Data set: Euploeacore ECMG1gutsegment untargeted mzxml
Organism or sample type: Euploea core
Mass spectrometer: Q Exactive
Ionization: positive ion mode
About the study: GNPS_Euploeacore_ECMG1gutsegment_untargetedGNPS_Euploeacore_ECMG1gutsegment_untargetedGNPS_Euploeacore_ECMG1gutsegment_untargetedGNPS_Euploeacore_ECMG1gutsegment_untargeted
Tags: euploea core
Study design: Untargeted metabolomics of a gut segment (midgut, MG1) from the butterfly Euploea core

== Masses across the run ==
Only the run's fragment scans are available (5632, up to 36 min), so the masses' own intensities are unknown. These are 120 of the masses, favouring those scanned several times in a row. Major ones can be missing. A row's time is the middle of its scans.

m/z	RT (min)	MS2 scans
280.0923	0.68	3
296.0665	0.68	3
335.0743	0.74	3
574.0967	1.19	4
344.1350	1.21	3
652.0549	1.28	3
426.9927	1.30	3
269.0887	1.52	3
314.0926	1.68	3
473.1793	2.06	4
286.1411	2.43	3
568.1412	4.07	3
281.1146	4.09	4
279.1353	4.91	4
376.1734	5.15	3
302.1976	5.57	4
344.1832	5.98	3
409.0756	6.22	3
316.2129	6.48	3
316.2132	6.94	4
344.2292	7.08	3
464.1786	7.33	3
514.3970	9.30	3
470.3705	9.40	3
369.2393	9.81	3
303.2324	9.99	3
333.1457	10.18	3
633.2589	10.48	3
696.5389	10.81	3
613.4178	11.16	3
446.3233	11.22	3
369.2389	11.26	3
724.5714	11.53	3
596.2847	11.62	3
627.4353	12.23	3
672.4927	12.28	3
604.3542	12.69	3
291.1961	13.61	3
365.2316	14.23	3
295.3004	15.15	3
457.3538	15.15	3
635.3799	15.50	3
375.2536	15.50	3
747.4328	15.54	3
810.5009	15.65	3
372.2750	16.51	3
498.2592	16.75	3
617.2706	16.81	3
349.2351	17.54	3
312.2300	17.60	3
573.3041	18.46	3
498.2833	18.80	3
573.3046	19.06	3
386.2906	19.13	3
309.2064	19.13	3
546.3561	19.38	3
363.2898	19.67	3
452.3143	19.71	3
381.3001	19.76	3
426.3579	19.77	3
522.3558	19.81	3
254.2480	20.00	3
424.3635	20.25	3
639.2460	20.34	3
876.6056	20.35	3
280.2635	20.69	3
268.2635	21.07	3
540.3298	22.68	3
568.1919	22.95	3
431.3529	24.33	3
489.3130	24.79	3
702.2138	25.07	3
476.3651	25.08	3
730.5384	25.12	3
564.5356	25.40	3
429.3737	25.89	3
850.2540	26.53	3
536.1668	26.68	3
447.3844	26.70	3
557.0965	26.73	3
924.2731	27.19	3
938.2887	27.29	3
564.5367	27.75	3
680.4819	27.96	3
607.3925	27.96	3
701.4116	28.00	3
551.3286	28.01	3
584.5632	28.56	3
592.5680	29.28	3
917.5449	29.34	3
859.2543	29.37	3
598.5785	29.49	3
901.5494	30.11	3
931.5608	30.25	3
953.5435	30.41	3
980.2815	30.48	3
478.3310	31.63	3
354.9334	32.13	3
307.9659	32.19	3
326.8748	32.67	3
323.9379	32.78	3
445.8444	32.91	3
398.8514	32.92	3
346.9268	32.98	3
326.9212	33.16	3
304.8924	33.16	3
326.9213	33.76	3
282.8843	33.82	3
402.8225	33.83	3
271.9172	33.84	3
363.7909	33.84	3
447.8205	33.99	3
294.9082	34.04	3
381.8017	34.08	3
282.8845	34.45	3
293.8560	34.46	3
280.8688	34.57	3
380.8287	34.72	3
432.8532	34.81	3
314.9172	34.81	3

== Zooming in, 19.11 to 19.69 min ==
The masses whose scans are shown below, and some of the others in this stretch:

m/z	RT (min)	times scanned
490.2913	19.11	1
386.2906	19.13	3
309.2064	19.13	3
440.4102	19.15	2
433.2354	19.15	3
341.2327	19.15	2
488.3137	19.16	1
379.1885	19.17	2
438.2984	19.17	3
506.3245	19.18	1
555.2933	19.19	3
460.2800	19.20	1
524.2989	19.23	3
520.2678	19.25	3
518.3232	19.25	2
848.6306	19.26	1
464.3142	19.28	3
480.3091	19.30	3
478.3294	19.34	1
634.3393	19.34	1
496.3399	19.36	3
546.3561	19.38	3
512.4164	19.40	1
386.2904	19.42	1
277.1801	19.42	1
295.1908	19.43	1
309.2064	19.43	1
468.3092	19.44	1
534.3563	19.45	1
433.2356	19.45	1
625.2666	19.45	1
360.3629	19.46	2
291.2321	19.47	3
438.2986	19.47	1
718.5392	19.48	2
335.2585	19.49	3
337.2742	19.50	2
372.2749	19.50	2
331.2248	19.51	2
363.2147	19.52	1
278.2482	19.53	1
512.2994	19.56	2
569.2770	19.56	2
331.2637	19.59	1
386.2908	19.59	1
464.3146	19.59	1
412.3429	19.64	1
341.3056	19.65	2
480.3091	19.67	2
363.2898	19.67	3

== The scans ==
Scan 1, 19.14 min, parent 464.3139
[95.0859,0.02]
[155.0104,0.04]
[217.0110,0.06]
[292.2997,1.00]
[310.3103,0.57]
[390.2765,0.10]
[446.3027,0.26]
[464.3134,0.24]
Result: Lipid LPE O-18:2 (C23H46NO6P, [M+H]+); chains and positions are not fixed.
Annotated peaks:
m/z 292.2997 C20H38N+
m/z 310.3103 C20H40NO+
m/z 390.2765 C20H41NO4P+ loss of C3H6O2
m/z 446.3027 C23H45NO5P+ loss of H2O
m/z 464.3134 C23H47NO6P+ precursor

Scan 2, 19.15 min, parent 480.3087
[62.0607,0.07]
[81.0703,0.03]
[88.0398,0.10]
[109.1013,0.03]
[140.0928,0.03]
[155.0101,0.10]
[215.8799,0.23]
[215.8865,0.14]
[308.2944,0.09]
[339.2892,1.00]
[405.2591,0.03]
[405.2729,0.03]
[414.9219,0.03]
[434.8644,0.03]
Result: Lipid: LPE 18:1 (C23H46NO7P, [M+H]+).
Annotated peaks:
m/z 62.0607 C2H8NO+
m/z 88.0398 C3H6NO2+
m/z 155.0101 C3H8O5P+
m/z 308.2944 C20H38NO+
m/z 339.2892 C21H39O3+

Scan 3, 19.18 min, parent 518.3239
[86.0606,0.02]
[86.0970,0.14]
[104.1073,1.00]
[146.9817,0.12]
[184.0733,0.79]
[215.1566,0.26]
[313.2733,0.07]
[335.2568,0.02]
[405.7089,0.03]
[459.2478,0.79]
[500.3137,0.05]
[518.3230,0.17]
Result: A weak lead: LPC 16:0, C24H50NO7P, [M+Na]+.
Annotated peaks:
m/z 86.0970 C5H12N+
m/z 104.1073 C5H14NO+
m/z 146.9817 C2H5NaO4P+
m/z 313.2733 C19H37O3+
m/z 459.2478 C21H41NaO7P+ loss of C3H9N
m/z 500.3137 C24H48NNaO6P+ loss of H2O
m/z 518.3230 C24H50NNaO7P+ precursor

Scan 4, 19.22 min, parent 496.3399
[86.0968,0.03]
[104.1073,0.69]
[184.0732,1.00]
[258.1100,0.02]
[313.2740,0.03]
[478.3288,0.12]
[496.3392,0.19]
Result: Level 3: LPC 16:0 | C24H50NO7P | [M+H]+.
Annotated peaks:
m/z 104.1073 C5H14NO+
m/z 184.0732 C5H15NO4P+
m/z 478.3288 C24H49NO6P+ loss of H2O
m/z 496.3392 C24H51NO7P+ precursor

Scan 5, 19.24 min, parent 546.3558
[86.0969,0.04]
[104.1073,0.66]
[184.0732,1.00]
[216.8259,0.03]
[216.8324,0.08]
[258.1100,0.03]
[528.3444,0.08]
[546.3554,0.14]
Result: Fragments are those of a lysophosphatidylcholine. Mass fits LPC 20:3, C28H52NO7P, as [M+H]+.
Annotated peaks:
m/z 86.0969 C5H12N+
m/z 104.1073 C5H14NO+
m/z 184.0732 C5H15NO4P+
m/z 528.3444 C28H51NO6P+ loss of H2O
m/z 546.3554 C28H53NO7P+ precursor

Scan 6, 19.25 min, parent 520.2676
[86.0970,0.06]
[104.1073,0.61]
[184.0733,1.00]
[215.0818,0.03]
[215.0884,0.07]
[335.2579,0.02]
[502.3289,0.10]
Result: Formula candidates: C29H39NNaO6+, score 0.13. Fragments with one fitting formula: 104.1073 C5H14NO+, 86.0970 C5H12N+. Often a marker: 104.1073 (choline); isomers are possible.

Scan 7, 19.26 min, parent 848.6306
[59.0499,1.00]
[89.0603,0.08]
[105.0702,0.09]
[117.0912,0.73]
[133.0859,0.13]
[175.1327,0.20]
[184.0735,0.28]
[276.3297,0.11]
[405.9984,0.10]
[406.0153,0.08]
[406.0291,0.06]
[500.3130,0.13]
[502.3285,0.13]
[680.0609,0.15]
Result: Likely CC(O)COC(C)COC(C)COC(C)COC(C)COC(C)COC(C)COC(C)COC(C)COC(C)COC(C)COC(C)COC(C)COC(C)CO (C42H86O15, [M+NH4]+).
Annotated peaks:
m/z 59.0499 C3H7O+
m/z 89.0603 C4H9O2+
m/z 105.0702 C8H9+
m/z 117.0912 C6H13O2+
m/z 133.0859 C6H13O3+
m/z 175.1327 C9H19O3+
Candidates for C42H86O15 [M+NH4]+, with the chance of each:
CC(O)COC(C)COC(C)COC(C)COC(C)COC(C)COC(C)COC(C)COC(C)COC(C)COC(C)COC(C)COC(C)COC(C)CO, p=71%
other, p=29%

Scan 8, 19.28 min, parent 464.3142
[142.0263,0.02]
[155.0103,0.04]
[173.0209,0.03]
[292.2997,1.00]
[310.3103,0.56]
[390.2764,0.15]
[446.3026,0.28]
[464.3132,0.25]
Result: Lipid LPE O-18:2 (C23H46NO6P, [M+H]+); chains and positions are not fixed.
Annotated peaks:
m/z 155.0103 C3H8O5P+
m/z 292.2997 C20H38N+
m/z 310.3103 C20H40NO+
m/z 390.2764 C20H41NO4P+ loss of C3H6O2
m/z 446.3026 C23H45NO5P+ loss of H2O
m/z 464.3132 C23H47NO6P+ precursor

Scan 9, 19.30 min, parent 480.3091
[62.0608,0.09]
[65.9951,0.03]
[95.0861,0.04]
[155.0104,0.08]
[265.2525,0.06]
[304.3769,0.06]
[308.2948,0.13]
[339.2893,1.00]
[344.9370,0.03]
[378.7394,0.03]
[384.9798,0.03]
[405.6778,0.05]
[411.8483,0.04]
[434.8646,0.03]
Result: LPE 18:1, C23H46NO7P, [M+H]+; lysophosphatidylethanolamine by its class-specific fragments.
Annotated peaks:
m/z 62.0608 C2H8NO+
m/z 155.0104 C3H8O5P+
m/z 265.2525 C18H33O+
m/z 308.2948 C20H38NO+
m/z 339.2893 C21H39O3+

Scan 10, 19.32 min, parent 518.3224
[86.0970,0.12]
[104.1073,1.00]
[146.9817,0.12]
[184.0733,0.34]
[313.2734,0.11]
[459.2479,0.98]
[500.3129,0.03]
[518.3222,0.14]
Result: Lipid LPC 16:0 (C24H50NO7P, [M+Na]+), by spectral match. Branching and the place of the chain on the backbone are not determined.
Annotated peaks:
m/z 86.0970 C5H12N+
m/z 104.1073 C5H14NO+
m/z 146.9817 C2H5NaO4P+
m/z 313.2734 C19H37O3+
m/z 459.2479 C21H41NaO7P+ loss of C3H9N
m/z 518.3222 C24H50NNaO7P+ precursor

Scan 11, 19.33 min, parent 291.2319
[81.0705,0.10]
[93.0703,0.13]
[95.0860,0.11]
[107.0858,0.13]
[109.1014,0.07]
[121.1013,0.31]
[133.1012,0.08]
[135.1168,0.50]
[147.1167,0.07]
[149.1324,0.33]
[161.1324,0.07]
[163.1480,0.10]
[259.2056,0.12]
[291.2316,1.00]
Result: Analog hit: FA 18:3;O | [M+H-H2O]+ | delta +14.0157 | +CH2. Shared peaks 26, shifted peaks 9. Ion formula C19H31O2+. Reads as one more CH2 (methylated form or homolog). Treat the relationship as a lead only.
Annotated peaks:
m/z 81.0705 C6H9+
m/z 93.0703 C7H9+
m/z 95.0860 C7H11+
m/z 107.0858 C8H11+
m/z 109.1014 C8H13+
m/z 121.1013 C9H13+
m/z 133.1012 C10H13+
m/z 135.1168 C10H15+
m/z 147.1167 C11H15+
m/z 149.1324 C11H17+
m/z 161.1324 C12H17+
m/z 163.1480 C12H19+
m/z 259.2056 C18H27O+ loss of CH4O
m/z 291.2316 C19H31O2+ precursor

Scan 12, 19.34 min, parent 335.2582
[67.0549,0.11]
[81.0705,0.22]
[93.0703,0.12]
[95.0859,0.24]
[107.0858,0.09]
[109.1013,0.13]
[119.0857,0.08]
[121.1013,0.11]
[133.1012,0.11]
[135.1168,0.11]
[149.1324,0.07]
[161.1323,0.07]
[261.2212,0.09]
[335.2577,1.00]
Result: A weak lead: MG 18:3, C21H36O4, [M+H-H2O]+.
Annotated peaks:
m/z 67.0549 C5H7+
m/z 81.0705 C6H9+
m/z 93.0703 C7H9+
m/z 95.0859 C7H11+
m/z 107.0858 C8H11+
m/z 109.1013 C8H13+
m/z 119.0857 C9H11+
m/z 121.1013 C9H13+
m/z 133.1012 C10H13+
m/z 135.1168 C10H15+
m/z 149.1324 C11H17+
m/z 161.1323 C12H17+
m/z 261.2212 C18H29O+ loss of C3H6O2
m/z 335.2577 C21H35O3+ precursor

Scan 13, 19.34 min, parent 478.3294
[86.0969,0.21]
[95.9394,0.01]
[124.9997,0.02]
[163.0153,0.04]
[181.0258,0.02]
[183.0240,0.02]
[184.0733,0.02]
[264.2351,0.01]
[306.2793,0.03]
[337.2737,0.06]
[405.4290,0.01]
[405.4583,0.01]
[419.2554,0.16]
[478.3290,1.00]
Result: Ion formula C24H49NO6P+; adduct and structure open. Class: Glycerophospholipids.
Annotated peaks:
m/z 86.0969 C5H12N+
m/z 124.9997 C2H6O4P+
m/z 163.0153 C5H8O4P+
m/z 181.0258 C5H10O5P+
m/z 184.0733 C5H15NO4P+
m/z 306.2793 C20H36NO+
m/z 337.2737 C21H37O3+
m/z 419.2554 C21H40O6P+ loss of C3H9N
m/z 478.3290 C24H49NO6P+ precursor

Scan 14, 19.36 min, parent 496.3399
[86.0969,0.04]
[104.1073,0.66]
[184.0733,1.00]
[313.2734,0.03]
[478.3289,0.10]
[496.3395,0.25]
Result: Level 3: LPC 16:0 | C24H50NO7P | [M+H]+. Branching and the place of the chain on the backbone are not determined.
Annotated peaks:
m/z 104.1073 C5H14NO+
m/z 184.0733 C5H15NO4P+
m/z 478.3289 C24H49NO6P+ loss of H2O
m/z 496.3395 C24H51NO7P+ precursor

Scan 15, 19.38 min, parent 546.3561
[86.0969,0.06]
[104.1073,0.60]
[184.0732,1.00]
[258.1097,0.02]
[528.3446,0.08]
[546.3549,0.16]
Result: lysophosphatidylcholine; LPC 20:3; C28H52NO7P; [M+H]+. The chain is known only by its carbons and double bonds.
Annotated peaks:
m/z 86.0969 C5H12N+
m/z 104.1073 C5H14NO+
m/z 184.0732 C5H15NO4P+
m/z 528.3446 C28H51NO6P+ loss of H2O
m/z 546.3549 C28H53NO7P+ precursor

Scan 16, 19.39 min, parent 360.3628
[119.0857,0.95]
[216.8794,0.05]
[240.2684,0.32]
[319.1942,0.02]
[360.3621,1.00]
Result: [M]+ of C25H46N; a weak lead is (4-ethylphenyl)methyl-dimethyl-tetradecylazanium, CCCCCCCCCCCCCC[N+](C)(C)Cc1ccc(CC)cc1 or something close to it. Class: Benzene and substituted derivatives.
Annotated peaks:
m/z 119.0857 C9H11+
m/z 240.2684 C16H34N+
m/z 360.3621 C25H46N+ precursor

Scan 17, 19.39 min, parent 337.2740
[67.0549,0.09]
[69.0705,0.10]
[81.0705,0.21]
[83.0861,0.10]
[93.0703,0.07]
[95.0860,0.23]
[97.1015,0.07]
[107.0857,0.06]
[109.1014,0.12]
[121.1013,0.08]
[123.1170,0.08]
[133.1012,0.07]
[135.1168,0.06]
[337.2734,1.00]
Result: Ion formula C21H37O3+; adduct and structure open.
Annotated peaks:
m/z 67.0549 C5H7+
m/z 69.0705 C5H9+
m/z 81.0705 C6H9+
m/z 83.0861 C6H11+
m/z 93.0703 C7H9+
m/z 95.0860 C7H11+
m/z 97.1015 C7H13+
m/z 107.0857 C8H11+
m/z 109.1014 C8H13+
m/z 121.1013 C9H13+
m/z 123.1170 C9H15+
m/z 133.1012 C10H13+
m/z 135.1168 C10H15+
m/z 337.2734 C21H37O3+ precursor

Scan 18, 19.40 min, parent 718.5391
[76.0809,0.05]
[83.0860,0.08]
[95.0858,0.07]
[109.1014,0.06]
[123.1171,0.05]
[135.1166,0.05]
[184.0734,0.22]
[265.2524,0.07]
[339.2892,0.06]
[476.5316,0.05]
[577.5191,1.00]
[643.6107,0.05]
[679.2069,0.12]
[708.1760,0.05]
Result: Ion formula C39H77NO8P+; adduct and structure open.
Annotated peaks:
m/z 83.0860 C6H11+
m/z 95.0858 C7H11+
m/z 109.1014 C8H13+
m/z 123.1171 C9H15+
m/z 135.1166 C10H15+
m/z 184.0734 C5H15NO4P+
m/z 265.2524 C18H33O+
m/z 339.2892 C21H39O3+
m/z 577.5191 C37H69O4+

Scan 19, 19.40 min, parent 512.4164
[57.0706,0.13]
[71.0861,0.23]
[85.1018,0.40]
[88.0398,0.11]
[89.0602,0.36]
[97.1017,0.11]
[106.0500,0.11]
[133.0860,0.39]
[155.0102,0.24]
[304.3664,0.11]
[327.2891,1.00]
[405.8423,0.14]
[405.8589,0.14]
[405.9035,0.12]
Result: Best ion formula, uncertain: C26H58NO8+.
Annotated peaks:
m/z 57.0706 C4H9+
m/z 71.0861 C5H11+
m/z 85.1018 C6H13+
m/z 89.0602 C4H9O2+
m/z 97.1017 C7H13+
m/z 133.0860 C6H13O3+
Candidates for C26H54O8 [M+NH4]+, with the chance of each:
Dodecylheptaglycol, CCCCCCCCCCCCOCCOCCOCCOCCOCCOCCOCCO, p=38%
other, p=62%

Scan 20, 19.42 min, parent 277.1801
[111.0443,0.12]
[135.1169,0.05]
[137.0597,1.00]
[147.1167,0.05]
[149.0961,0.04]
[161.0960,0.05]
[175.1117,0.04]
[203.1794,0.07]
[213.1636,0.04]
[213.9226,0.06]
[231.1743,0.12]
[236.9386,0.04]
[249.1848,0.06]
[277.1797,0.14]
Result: Ion formula C17H25O3+; adduct and structure open.
Annotated peaks:
m/z 111.0443 C6H7O2+
m/z 135.1169 C10H15+
m/z 137.0597 C8H9O2+
m/z 147.1167 C11H15+
m/z 161.0960 C11H13O+
m/z 175.1117 C12H15O+
m/z 203.1794 C15H23+ loss of C2H2O3
m/z 213.1636 C16H21+ loss of CH2O2 + H2O
m/z 231.1743 C16H23O+ loss of CH2O2
m/z 249.1848 C16H25O2+ loss of CO
m/z 277.1797 C17H25O3+ precursor

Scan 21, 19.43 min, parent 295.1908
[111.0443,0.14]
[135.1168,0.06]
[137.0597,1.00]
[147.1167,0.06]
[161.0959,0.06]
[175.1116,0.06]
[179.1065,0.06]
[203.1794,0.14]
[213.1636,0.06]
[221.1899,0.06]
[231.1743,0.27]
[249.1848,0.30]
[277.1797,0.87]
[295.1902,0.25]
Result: Ion formula C17H27O4+; adduct and structure open.
Annotated peaks:
m/z 111.0443 C6H7O2+
m/z 135.1168 C10H15+
m/z 137.0597 C8H9O2+
m/z 147.1167 C11H15+
m/z 161.0959 C11H13O+
m/z 175.1116 C12H15O+
m/z 179.1065 C11H15O2+
m/z 203.1794 C15H23+ loss of C2H4O4
m/z 213.1636 C16H21+
m/z 221.1899 C15H25O+ loss of C2H2O3
m/z 231.1743 C16H23O+ loss of CH2O2 + H2O
m/z 249.1848 C16H25O2+ loss of CH2O2
m/z 277.1797 C17H25O3+ loss of H2O
m/z 295.1902 C17H27O4+ precursor

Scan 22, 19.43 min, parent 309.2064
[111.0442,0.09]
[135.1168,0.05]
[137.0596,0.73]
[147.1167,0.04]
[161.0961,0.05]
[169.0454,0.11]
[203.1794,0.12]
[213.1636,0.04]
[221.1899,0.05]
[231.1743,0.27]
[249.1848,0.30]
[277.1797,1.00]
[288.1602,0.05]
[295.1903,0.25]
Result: Ion C18H29O4+, likely [M+H]+ of C18H28O4; structure open.
Annotated peaks:
m/z 111.0442 C6H7O2+
m/z 135.1168 C10H15+
m/z 137.0596 C8H9O2+
m/z 147.1167 C11H15+
m/z 161.0961 C11H13O+
m/z 203.1794 C15H23+
m/z 213.1636 C16H21+
m/z 221.1899 C15H25O+ loss of C3H4O3
m/z 231.1743 C16H23O+ loss of C2H6O3
m/z 249.1848 C16H25O2+ loss of C2H4O2
m/z 277.1797 C17H25O3+ loss of CH4O
m/z 295.1903 C17H27O4+ loss of CH2

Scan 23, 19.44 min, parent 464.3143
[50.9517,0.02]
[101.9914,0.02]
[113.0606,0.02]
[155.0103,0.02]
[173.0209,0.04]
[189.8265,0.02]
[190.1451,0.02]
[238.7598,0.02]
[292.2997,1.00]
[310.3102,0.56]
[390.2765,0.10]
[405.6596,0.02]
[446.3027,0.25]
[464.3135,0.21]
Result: Lipid LPE O-18:2 (C23H46NO6P, [M+H]+); chains and positions are not fixed.
Annotated peaks:
m/z 173.0209 C3H10O6P+
m/z 292.2997 C20H38N+
m/z 310.3102 C20H40NO+
m/z 390.2765 C20H41NO4P+ loss of C3H6O2
m/z 446.3027 C23H45NO5P+ loss of H2O
m/z 464.3135 C23H47NO6P+ precursor

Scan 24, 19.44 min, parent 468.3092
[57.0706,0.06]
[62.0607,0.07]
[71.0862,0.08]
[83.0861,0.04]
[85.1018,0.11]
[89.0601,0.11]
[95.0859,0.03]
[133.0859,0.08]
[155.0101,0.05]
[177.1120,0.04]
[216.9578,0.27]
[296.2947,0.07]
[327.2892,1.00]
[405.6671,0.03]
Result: Fragments are those of a lysophosphatidylethanolamine. Mass fits LPE 17:0, C22H46NO7P, as [M+H]+. The spectrum gives chain length, not branching or attachment site.
Annotated peaks:
m/z 57.0706 C4H9+
m/z 62.0607 C2H8NO+
m/z 71.0862 C5H11+
m/z 85.1018 C6H13+
m/z 89.0601 C4H9O2+
m/z 133.0859 C6H13O3+
m/z 155.0101 C3H8O5P+
m/z 177.1120 C8H17O4+
m/z 296.2947 C19H38NO+
m/z 327.2892 C20H39O3+

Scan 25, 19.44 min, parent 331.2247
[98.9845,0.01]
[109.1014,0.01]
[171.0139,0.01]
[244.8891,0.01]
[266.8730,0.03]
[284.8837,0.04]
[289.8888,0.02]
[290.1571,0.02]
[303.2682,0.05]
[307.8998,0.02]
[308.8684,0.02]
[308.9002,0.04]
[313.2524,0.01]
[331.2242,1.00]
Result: Fragments with one fitting formula: 109.1014 C8H13+.

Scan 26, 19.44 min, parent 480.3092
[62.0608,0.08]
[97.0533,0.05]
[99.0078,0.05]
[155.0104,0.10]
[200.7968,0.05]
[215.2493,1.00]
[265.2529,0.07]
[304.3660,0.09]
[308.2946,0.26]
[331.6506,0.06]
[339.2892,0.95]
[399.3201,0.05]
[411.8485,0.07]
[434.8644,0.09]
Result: lysophosphatidylethanolamine; LPE 18:1; C23H46NO7P; [M+H]+.
Annotated peaks:
m/z 62.0608 C2H8NO+
m/z 99.0078 C4H3O3+
m/z 155.0104 C3H8O5P+
m/z 265.2529 C18H33O+
m/z 308.2946 C20H38NO+
m/z 339.2892 C21H39O3+

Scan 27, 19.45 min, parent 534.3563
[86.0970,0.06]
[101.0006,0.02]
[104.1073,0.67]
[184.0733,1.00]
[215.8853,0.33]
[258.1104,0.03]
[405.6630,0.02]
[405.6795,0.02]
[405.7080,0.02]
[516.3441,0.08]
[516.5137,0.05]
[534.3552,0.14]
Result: LPC 19:2, C27H52NO7P, [M+H]+; lysophosphatidylcholine by its class-specific fragments. Double-bond position and branching are not determined.
Annotated peaks:
m/z 86.0970 C5H12N+
m/z 104.1073 C5H14NO+
m/z 184.0733 C5H15NO4P+
m/z 516.3441 C27H51NO6P+ loss of H2O
m/z 534.3552 C27H53NO7P+ precursor

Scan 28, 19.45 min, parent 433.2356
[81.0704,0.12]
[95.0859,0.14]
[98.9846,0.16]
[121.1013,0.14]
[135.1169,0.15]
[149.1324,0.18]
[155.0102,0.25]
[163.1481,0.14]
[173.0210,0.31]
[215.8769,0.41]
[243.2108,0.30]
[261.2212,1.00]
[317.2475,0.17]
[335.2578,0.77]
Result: Ion C21H38O7P+, likely [M+H]+ of C21H37O7P; structure open.
Annotated peaks:
m/z 81.0704 C6H9+
m/z 95.0859 C7H11+
m/z 98.9846 H4O4P+
m/z 121.1013 C9H13+
m/z 135.1169 C10H15+
m/z 149.1324 C11H17+
m/z 155.0102 C3H8O5P+
m/z 163.1481 C12H19+
m/z 173.0210 C3H10O6P+
m/z 243.2108 C18H27+
m/z 261.2212 C18H29O+
m/z 335.2578 C21H35O3+ loss of H3PO4

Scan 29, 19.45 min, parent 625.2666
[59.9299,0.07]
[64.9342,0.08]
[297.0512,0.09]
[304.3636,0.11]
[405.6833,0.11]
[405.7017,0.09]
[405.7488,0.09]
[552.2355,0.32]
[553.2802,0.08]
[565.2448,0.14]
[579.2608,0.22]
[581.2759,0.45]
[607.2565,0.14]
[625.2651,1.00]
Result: Best ion formula, uncertain: C35H37N4O7+.
Annotated peaks:
m/z 297.0512 C15H9N2O5+
m/z 552.2355 C32H32N4O5+•
m/z 553.2802 C33H37N4O4+ loss of C2O3
m/z 565.2448 C33H33N4O5+ loss of C2H4O2
m/z 579.2608 C34H35N4O5+ loss of CH2O2
m/z 581.2759 C34H37N4O5+ loss of CO2
m/z 607.2565 C35H35N4O6+ loss of H2O
m/z 625.2651 C35H37N4O7+ precursor

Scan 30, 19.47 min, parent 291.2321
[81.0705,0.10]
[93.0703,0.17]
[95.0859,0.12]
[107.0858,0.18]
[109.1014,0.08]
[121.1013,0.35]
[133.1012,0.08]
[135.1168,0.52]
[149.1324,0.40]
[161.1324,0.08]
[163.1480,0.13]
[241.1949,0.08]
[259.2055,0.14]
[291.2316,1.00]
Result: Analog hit: FA 18:3;O | [M+H-H2O]+ | delta +14.0157 | +CH2. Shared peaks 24, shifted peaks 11. That gives C19H31O2+. Reads as one more CH2 (methylated form or homolog). The formula is firmer than the structure.
Annotated peaks:
m/z 81.0705 C6H9+
m/z 93.0703 C7H9+
m/z 95.0859 C7H11+
m/z 107.0858 C8H11+
m/z 109.1014 C8H13+
m/z 121.1013 C9H13+
m/z 133.1012 C10H13+
m/z 135.1168 C10H15+
m/z 149.1324 C11H17+
m/z 161.1324 C12H17+
m/z 163.1480 C12H19+
m/z 241.1949 C18H25+
m/z 259.2055 C18H27O+ loss of CH4O
m/z 291.2316 C19H31O2+ precursor

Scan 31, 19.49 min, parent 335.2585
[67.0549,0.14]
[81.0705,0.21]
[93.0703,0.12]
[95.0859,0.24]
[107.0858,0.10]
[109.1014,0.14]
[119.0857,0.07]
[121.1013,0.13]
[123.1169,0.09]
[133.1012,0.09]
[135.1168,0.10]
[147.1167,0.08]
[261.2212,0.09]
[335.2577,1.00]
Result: A weak lead: MG 18:3, C21H36O4, [M+H-H2O]+.
Annotated peaks:
m/z 67.0549 C5H7+
m/z 81.0705 C6H9+
m/z 93.0703 C7H9+
m/z 95.0859 C7H11+
m/z 107.0858 C8H11+
m/z 109.1014 C8H13+
m/z 119.0857 C9H11+
m/z 121.1013 C9H13+
m/z 123.1169 C9H15+
m/z 133.1012 C10H13+
m/z 135.1168 C10H15+
m/z 147.1167 C11H15+
m/z 261.2212 C18H29O+ loss of C3H6O2
m/z 335.2577 C21H35O3+ precursor

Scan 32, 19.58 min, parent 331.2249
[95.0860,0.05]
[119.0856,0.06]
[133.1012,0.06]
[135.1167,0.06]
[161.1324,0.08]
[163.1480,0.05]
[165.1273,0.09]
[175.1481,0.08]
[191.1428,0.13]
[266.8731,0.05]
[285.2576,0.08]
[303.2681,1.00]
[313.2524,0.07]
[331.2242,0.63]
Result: Fragments with one fitting formula: 161.1324 C12H17+, 135.1167 C10H15+, 133.1012 C10H13+, 119.0856 C9H11+.

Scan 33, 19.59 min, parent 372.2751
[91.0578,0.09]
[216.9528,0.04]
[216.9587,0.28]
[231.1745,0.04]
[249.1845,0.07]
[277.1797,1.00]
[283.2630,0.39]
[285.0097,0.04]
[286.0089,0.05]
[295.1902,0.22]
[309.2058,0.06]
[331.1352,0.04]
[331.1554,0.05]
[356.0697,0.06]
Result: Formula candidates: C20H38NO5+, score 0.54. Under C20H38NO5+: peaks explained: 309.2058 C18H29O4+, 295.1902 C17H27O4+, 283.2630 C18H35O2+, 277.1797 C17H25O3+.

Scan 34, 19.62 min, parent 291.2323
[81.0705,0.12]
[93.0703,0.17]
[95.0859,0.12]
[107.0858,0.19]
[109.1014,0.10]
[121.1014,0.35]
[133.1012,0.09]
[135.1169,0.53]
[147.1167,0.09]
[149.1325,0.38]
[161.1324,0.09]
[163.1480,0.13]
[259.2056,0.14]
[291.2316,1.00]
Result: Ion formula C19H31O2+; adduct and structure open.
Annotated peaks:
m/z 81.0705 C6H9+
m/z 93.0703 C7H9+
m/z 95.0859 C7H11+
m/z 107.0858 C8H11+
m/z 109.1014 C8H13+
m/z 121.1014 C9H13+
m/z 133.1012 C10H13+
m/z 135.1169 C10H15+
m/z 147.1167 C11H15+
m/z 149.1325 C11H17+
m/z 161.1324 C12H17+
m/z 163.1480 C12H19+
m/z 259.2056 C18H27O+ loss of CH4O
m/z 291.2316 C19H31O2+ precursor

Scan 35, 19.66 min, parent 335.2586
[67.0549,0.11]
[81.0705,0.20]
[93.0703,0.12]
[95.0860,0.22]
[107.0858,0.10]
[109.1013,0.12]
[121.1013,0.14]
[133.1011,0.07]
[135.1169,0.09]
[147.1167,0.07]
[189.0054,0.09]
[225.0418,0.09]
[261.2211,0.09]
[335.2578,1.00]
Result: A weak lead: MG 18:3, C21H36O4, [M+H-H2O]+.
Annotated peaks:
m/z 67.0549 C5H7+
m/z 81.0705 C6H9+
m/z 93.0703 C7H9+
m/z 95.0860 C7H11+
m/z 107.0858 C8H11+
m/z 109.1013 C8H13+
m/z 121.1013 C9H13+
m/z 133.1011 C10H13+
m/z 135.1169 C10H15+
m/z 147.1167 C11H15+
m/z 261.2211 C18H29O+ loss of C3H6O2
m/z 335.2578 C21H35O3+ precursor

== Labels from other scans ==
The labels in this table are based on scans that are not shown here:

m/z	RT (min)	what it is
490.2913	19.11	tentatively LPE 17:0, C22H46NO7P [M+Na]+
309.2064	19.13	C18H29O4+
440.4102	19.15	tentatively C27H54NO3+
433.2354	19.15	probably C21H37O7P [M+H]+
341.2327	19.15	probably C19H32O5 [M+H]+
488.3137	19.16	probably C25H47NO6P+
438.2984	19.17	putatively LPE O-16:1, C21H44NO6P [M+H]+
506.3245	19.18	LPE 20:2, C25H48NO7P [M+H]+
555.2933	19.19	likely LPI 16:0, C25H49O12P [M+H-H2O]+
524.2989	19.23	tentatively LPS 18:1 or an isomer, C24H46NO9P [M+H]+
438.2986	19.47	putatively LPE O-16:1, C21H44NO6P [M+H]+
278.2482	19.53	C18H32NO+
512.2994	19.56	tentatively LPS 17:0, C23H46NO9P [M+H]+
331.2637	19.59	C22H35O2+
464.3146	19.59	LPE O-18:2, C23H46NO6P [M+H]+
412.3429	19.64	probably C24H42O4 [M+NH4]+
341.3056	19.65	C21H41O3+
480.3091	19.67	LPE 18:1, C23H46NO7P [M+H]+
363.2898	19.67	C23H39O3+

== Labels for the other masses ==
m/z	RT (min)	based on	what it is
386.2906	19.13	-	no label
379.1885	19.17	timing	probably [M+K]+ of the molecule that gives 341.2327 (C19H32O5)
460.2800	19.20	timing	probably [M+Na]+ of the molecule that gives 438.2984 (putatively LPE O-16:1)
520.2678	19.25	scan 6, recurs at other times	no label (perhaps background, or a peak's tail)
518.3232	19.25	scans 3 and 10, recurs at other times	putatively LPC 16:0, C24H50NO7P [M+Na]+ (perhaps background, or a peak's tail)
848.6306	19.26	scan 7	likely CC(O)COC(C)COC(C)COC(C)COC(C)COC(C)COC(C)COC(C)COC(C)COC(C)COC(C)COC(C)COC(C)COC(C)CO, C42H86O15 [M+NH4]+, usually a lab contaminant
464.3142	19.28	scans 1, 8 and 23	LPE O-18:2, C23H46NO6P [M+H]+
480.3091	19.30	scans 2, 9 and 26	LPE 18:1, C23H46NO7P [M+H]+
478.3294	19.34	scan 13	C24H49NO6P+
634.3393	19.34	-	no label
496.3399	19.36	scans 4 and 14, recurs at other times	LPC 16:0, C24H50NO7P [M+H]+ (perhaps background, or a peak's tail)
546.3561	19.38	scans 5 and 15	LPC 20:3, C28H52NO7P [M+H]+
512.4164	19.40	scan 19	tentatively C26H58NO8+, in a PEG-type series, so probably a contaminant
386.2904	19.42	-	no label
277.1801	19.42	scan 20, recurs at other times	C17H25O3+ (perhaps background, or a peak's tail)
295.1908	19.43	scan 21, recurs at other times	C17H27O4+ (perhaps background, or a peak's tail)
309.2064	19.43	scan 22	probably C18H28O4 [M+H]+
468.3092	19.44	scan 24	LPE 17:0, C22H46NO7P [M+H]+
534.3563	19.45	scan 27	LPC 19:2, C27H52NO7P [M+H]+
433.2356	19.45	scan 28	probably C21H37O7P [M+H]+
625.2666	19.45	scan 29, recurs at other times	tentatively C35H37N4O7+ (perhaps background, or a peak's tail)
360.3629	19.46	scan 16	tentatively (4-ethylphenyl)methyl-dimethyl-tetradecylazanium or an isomer, C25H46N [M]+, usually a lab contaminant
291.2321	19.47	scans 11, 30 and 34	C19H31O2+
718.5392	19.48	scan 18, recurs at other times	C39H77NO8P+ (perhaps background, or a peak's tail)
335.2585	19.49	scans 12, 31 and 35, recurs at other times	tentatively MG 18:3, C21H36O4 [M+H-H2O]+ (perhaps background, or a peak's tail)
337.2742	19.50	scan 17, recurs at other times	C21H37O3+ (perhaps background, or a peak's tail)
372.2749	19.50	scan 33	no label
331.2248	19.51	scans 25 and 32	no label
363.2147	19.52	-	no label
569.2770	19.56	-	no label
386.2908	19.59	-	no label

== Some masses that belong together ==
- At 19.15 min, 2 masses probably come from one molecule, C19H32O5: 341.2327 [M+H]+ and 379.1885 [M+K]+.
- At 19.17 min, 2 masses probably come from one molecule, putatively LPE O-16:1 (C21H44NO6P): 438.2984 [M+H]+ and 460.2800 [M+Na]+.